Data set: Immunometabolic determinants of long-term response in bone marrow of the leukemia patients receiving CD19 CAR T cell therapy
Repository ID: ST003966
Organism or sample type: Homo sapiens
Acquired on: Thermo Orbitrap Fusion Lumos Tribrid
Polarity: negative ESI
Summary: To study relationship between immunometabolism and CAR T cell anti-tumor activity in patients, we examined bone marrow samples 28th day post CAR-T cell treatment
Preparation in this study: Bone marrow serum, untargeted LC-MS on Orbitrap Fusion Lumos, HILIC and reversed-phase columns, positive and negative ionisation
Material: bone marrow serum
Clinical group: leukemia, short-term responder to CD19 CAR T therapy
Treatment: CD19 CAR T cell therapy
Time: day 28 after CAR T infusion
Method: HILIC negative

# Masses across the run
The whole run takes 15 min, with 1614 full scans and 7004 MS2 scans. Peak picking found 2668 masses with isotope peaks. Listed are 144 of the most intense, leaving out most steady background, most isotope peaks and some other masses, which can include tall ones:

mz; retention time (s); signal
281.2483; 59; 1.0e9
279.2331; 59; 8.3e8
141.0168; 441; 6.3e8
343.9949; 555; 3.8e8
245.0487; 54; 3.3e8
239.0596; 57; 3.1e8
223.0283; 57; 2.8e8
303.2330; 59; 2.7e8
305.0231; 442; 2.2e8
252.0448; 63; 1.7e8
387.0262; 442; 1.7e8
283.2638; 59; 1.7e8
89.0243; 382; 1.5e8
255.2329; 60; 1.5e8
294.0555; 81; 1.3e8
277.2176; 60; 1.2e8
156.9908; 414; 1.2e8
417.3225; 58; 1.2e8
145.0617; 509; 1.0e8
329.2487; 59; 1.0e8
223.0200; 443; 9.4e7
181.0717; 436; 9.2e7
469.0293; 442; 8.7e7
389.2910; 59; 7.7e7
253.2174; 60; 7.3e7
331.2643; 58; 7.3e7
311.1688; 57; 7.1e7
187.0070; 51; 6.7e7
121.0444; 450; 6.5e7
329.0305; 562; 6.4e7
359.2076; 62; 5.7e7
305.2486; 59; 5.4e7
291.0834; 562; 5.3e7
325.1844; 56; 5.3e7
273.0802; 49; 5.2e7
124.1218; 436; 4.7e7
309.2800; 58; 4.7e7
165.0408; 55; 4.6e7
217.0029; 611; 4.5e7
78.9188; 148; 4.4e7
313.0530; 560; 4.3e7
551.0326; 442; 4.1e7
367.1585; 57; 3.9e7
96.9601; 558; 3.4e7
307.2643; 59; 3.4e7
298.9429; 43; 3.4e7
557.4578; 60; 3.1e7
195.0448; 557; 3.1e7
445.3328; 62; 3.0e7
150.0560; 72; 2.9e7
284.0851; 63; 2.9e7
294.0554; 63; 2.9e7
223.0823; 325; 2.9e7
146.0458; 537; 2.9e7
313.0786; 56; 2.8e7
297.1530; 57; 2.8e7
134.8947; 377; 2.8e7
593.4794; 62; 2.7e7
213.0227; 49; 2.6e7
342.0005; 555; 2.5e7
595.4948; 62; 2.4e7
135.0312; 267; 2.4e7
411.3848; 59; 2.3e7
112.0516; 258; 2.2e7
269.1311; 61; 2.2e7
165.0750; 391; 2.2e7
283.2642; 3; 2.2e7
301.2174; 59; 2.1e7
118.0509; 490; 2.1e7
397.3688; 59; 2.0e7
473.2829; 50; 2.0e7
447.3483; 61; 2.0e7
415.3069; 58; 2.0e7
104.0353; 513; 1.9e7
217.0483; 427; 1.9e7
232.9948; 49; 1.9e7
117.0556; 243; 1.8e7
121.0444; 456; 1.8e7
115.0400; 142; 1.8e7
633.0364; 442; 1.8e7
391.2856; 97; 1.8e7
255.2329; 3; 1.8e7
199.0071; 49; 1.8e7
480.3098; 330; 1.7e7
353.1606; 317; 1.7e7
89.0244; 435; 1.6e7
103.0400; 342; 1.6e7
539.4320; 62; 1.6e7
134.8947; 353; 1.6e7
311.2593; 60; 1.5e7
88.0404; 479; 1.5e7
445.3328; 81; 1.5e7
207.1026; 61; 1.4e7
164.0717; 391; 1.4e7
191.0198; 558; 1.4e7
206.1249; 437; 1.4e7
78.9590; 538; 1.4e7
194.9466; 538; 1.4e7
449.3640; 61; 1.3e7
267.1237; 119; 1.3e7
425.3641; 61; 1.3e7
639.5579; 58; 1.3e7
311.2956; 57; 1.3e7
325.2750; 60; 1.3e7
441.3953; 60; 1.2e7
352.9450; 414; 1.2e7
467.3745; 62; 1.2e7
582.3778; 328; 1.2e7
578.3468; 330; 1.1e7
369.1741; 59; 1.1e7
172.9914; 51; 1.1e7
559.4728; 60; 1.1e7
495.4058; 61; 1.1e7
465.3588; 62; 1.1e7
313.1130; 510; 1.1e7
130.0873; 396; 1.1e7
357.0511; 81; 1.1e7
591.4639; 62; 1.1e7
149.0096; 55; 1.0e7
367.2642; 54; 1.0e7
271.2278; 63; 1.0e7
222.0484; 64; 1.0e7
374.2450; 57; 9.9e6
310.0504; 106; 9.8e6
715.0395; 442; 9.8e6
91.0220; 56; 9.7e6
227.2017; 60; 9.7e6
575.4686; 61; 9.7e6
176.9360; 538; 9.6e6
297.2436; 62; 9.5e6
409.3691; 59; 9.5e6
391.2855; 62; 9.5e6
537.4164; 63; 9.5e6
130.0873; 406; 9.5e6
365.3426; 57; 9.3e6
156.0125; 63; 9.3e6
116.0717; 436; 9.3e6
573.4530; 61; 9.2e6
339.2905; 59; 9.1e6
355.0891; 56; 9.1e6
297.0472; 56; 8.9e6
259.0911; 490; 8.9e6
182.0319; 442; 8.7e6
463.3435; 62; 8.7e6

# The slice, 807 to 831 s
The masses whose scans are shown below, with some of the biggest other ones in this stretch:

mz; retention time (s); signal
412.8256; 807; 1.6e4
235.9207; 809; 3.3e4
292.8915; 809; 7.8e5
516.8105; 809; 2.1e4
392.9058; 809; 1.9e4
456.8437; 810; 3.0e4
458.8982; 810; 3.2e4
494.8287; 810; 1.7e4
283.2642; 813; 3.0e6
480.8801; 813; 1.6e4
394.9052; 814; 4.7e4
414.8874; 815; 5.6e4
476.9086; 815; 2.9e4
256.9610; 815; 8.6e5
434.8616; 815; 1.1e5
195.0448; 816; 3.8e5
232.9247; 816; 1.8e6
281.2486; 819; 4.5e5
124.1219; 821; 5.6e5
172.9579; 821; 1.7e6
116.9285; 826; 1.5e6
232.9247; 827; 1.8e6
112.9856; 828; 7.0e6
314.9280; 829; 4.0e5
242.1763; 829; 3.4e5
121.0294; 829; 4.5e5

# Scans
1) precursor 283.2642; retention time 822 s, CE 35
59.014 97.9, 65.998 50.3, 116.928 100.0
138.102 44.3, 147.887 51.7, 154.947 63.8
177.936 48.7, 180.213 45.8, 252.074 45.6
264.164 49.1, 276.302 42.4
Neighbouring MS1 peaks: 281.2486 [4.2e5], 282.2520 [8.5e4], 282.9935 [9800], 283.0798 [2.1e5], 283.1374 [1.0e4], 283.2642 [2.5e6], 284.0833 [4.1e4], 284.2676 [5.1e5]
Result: Tentative composition C18H35O2-. Much of the strong signal is not assigned to this ion.

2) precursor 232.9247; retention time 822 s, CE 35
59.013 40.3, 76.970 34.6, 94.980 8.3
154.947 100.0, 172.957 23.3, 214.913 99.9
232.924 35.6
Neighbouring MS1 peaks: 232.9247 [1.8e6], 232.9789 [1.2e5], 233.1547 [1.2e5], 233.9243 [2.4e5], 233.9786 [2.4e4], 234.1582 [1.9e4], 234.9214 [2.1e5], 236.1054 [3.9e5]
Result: Likely inorganic or metal-containing ion.

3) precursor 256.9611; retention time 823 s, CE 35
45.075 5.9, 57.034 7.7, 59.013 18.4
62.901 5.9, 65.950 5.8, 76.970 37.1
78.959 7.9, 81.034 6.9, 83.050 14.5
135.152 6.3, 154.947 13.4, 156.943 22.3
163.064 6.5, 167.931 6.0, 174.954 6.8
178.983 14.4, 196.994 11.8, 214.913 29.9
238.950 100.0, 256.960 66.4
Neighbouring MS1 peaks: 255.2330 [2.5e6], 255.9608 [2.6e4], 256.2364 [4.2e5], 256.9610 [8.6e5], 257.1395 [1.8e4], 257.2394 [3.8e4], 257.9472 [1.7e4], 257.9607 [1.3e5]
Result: Likely inorganic or metal-containing ion.

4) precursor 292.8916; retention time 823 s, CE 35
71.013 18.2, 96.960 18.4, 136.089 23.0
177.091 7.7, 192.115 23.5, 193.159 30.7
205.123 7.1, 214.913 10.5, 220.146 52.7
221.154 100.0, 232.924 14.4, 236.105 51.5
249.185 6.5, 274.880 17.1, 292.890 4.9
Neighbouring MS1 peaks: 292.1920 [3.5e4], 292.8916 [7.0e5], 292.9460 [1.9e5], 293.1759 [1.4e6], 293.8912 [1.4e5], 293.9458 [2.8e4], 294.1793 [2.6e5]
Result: By mass alone: 71.013 C3H3O2-. The spectrum may be mixed.

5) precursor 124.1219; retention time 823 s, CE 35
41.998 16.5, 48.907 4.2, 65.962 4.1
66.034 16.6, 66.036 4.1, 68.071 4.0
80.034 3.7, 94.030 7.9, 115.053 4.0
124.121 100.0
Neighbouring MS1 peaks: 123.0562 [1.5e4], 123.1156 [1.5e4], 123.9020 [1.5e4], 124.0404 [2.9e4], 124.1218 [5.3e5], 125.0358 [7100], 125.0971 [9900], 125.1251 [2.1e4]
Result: Unassigned.

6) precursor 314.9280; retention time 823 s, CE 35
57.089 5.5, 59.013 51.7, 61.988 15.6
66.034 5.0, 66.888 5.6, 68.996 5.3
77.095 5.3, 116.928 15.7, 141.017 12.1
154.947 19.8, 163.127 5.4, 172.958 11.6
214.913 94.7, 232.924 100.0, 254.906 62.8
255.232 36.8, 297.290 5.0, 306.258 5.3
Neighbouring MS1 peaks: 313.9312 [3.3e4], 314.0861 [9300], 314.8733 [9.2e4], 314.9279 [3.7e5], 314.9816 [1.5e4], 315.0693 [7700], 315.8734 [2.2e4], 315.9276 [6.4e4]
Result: Likely inorganic or metal-containing ion.

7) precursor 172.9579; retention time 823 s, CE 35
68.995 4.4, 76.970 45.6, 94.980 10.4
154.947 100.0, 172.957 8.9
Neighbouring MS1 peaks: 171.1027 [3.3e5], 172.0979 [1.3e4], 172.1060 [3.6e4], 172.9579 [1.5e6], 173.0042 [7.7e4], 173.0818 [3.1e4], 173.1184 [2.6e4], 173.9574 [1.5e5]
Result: Likely inorganic or metal-containing ion.

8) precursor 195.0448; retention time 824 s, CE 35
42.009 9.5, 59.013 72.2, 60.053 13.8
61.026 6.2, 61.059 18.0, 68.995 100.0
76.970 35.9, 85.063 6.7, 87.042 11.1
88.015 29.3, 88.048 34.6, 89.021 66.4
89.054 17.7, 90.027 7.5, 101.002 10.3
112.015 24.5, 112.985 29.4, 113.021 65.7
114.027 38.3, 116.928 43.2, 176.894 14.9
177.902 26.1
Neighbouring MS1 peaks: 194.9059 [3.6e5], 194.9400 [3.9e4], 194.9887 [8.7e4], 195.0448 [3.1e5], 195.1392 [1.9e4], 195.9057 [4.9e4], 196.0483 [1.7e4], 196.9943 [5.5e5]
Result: Tentative composition C5H11N2O4S-. This spectrum alone may not be enough to confirm it. Much of the strong signal is not assigned to this ion. The spectrum may be mixed.

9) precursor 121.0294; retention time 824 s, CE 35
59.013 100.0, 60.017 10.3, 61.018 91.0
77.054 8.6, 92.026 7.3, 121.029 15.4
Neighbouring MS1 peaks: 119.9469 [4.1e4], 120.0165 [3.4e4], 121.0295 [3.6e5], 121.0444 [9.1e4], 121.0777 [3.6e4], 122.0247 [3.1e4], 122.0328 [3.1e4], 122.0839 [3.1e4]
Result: C7H5O2-; most likely C7H6O2 as [M-H]-. No structure assigned.

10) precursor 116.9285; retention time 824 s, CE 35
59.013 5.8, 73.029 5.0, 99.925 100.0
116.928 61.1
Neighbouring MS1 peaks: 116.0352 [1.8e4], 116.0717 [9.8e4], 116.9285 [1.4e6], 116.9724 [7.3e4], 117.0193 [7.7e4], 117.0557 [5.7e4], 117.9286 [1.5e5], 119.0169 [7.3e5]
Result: Likely inorganic or metal-containing ion. This scan alone may not settle the call.

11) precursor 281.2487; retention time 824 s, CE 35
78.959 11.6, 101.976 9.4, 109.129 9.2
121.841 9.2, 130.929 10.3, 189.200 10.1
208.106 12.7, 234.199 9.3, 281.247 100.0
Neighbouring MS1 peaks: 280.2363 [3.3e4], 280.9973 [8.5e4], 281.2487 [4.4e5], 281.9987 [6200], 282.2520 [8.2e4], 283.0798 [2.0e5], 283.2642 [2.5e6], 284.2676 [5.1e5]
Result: Tentative composition C18H33O2-.

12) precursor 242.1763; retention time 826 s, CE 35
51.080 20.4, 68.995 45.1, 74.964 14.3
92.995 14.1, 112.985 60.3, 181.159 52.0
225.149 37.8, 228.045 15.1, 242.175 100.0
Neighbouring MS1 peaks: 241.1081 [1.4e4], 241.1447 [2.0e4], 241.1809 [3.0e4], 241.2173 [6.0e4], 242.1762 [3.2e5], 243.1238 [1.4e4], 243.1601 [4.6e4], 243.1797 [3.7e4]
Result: The ion is C13H24NO3-. This scan alone may not settle the call.

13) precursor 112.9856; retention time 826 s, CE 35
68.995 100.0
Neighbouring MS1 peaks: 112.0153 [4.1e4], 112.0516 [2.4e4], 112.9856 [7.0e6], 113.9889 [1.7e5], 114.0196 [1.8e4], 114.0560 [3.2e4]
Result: Tentatively Trifluoroacetic acid, O=C(O)C(F)(F)F or a related isomer (C2HF3O2, [M-H]-).
Peak assignments:
  68.995 CF3-
Candidates for C2HF3O2 [M-H]-, with the chance of each:
  Trifluoroacetic acid, O=C(O)C(F)(F)F 49%
  other 51%

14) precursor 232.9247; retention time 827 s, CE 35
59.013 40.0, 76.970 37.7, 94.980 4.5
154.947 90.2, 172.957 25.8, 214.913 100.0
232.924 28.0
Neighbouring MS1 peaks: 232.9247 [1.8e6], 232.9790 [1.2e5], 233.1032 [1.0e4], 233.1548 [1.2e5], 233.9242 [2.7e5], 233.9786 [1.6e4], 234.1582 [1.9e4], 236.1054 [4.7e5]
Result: Likely inorganic or metal-containing ion.

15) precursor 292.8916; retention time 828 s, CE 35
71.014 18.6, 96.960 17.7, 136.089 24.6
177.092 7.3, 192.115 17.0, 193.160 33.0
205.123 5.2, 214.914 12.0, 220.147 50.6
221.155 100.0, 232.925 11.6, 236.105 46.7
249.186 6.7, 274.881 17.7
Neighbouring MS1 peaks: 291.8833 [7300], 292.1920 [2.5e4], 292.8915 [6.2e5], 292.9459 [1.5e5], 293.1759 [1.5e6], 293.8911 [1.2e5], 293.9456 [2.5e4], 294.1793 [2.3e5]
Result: By mass alone: 71.014 C3H3O2-. The spectrum may be mixed.

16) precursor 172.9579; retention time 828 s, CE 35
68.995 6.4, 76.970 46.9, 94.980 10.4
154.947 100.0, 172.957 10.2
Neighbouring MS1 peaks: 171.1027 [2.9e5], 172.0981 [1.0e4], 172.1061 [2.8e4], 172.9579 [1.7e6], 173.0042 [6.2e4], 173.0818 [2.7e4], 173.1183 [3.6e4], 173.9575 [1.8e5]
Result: Likely inorganic or metal-containing ion.

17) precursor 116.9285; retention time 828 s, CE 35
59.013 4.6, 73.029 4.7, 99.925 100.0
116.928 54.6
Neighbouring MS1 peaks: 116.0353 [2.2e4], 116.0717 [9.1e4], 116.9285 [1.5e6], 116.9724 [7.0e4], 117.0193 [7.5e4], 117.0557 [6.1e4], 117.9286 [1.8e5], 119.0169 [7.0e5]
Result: Likely inorganic or metal-containing ion. This scan alone may not settle the call.

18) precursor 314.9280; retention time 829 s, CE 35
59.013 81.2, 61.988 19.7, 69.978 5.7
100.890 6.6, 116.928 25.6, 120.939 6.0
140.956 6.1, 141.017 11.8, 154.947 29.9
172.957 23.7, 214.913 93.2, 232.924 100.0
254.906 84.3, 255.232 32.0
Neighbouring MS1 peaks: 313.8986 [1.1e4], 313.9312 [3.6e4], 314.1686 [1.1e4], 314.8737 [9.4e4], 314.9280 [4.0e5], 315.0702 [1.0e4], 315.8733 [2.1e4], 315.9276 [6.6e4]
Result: Likely inorganic or metal-containing ion.

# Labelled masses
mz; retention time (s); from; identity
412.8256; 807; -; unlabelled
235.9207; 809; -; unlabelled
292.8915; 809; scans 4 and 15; unlabelled
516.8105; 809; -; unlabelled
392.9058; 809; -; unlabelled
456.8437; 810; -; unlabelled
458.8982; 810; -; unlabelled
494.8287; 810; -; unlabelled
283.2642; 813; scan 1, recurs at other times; tentatively C18H35O2- (the spectrum may be mixed) (perhaps background, or a peak's tail)
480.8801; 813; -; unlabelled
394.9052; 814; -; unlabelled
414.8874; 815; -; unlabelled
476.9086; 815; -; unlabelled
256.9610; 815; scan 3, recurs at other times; probably an inorganic or metal-containing ion (perhaps background, or a peak's tail)
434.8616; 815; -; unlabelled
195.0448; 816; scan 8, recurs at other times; tentatively C5H11N2O4S- (the spectrum may be mixed) (perhaps background, or a peak's tail)
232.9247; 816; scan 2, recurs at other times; probably an inorganic or metal-containing ion (perhaps background, or a peak's tail)
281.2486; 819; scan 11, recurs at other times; tentatively C18H33O2- (perhaps background, or a peak's tail)
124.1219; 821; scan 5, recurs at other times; unlabelled (perhaps background, or a peak's tail)
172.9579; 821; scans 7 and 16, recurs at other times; probably an inorganic or metal-containing ion (perhaps background, or a peak's tail)
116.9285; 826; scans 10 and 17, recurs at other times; probably an inorganic or metal-containing ion (perhaps background, or a peak's tail)
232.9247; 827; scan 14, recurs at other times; probably an inorganic or metal-containing ion (perhaps background, or a peak's tail)
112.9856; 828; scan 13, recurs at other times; tentatively Trifluoroacetic acid or an isomer, C2HF3O2 [M-H]-, usually a lab contaminant (perhaps background, or a peak's tail)
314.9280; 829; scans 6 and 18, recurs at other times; probably an inorganic or metal-containing ion (perhaps background, or a peak's tail)
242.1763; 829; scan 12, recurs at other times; probably C13H24NO3- (perhaps background, or a peak's tail)
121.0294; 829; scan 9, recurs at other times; probably C7H6O2 [M-H]- (perhaps background, or a peak's tail)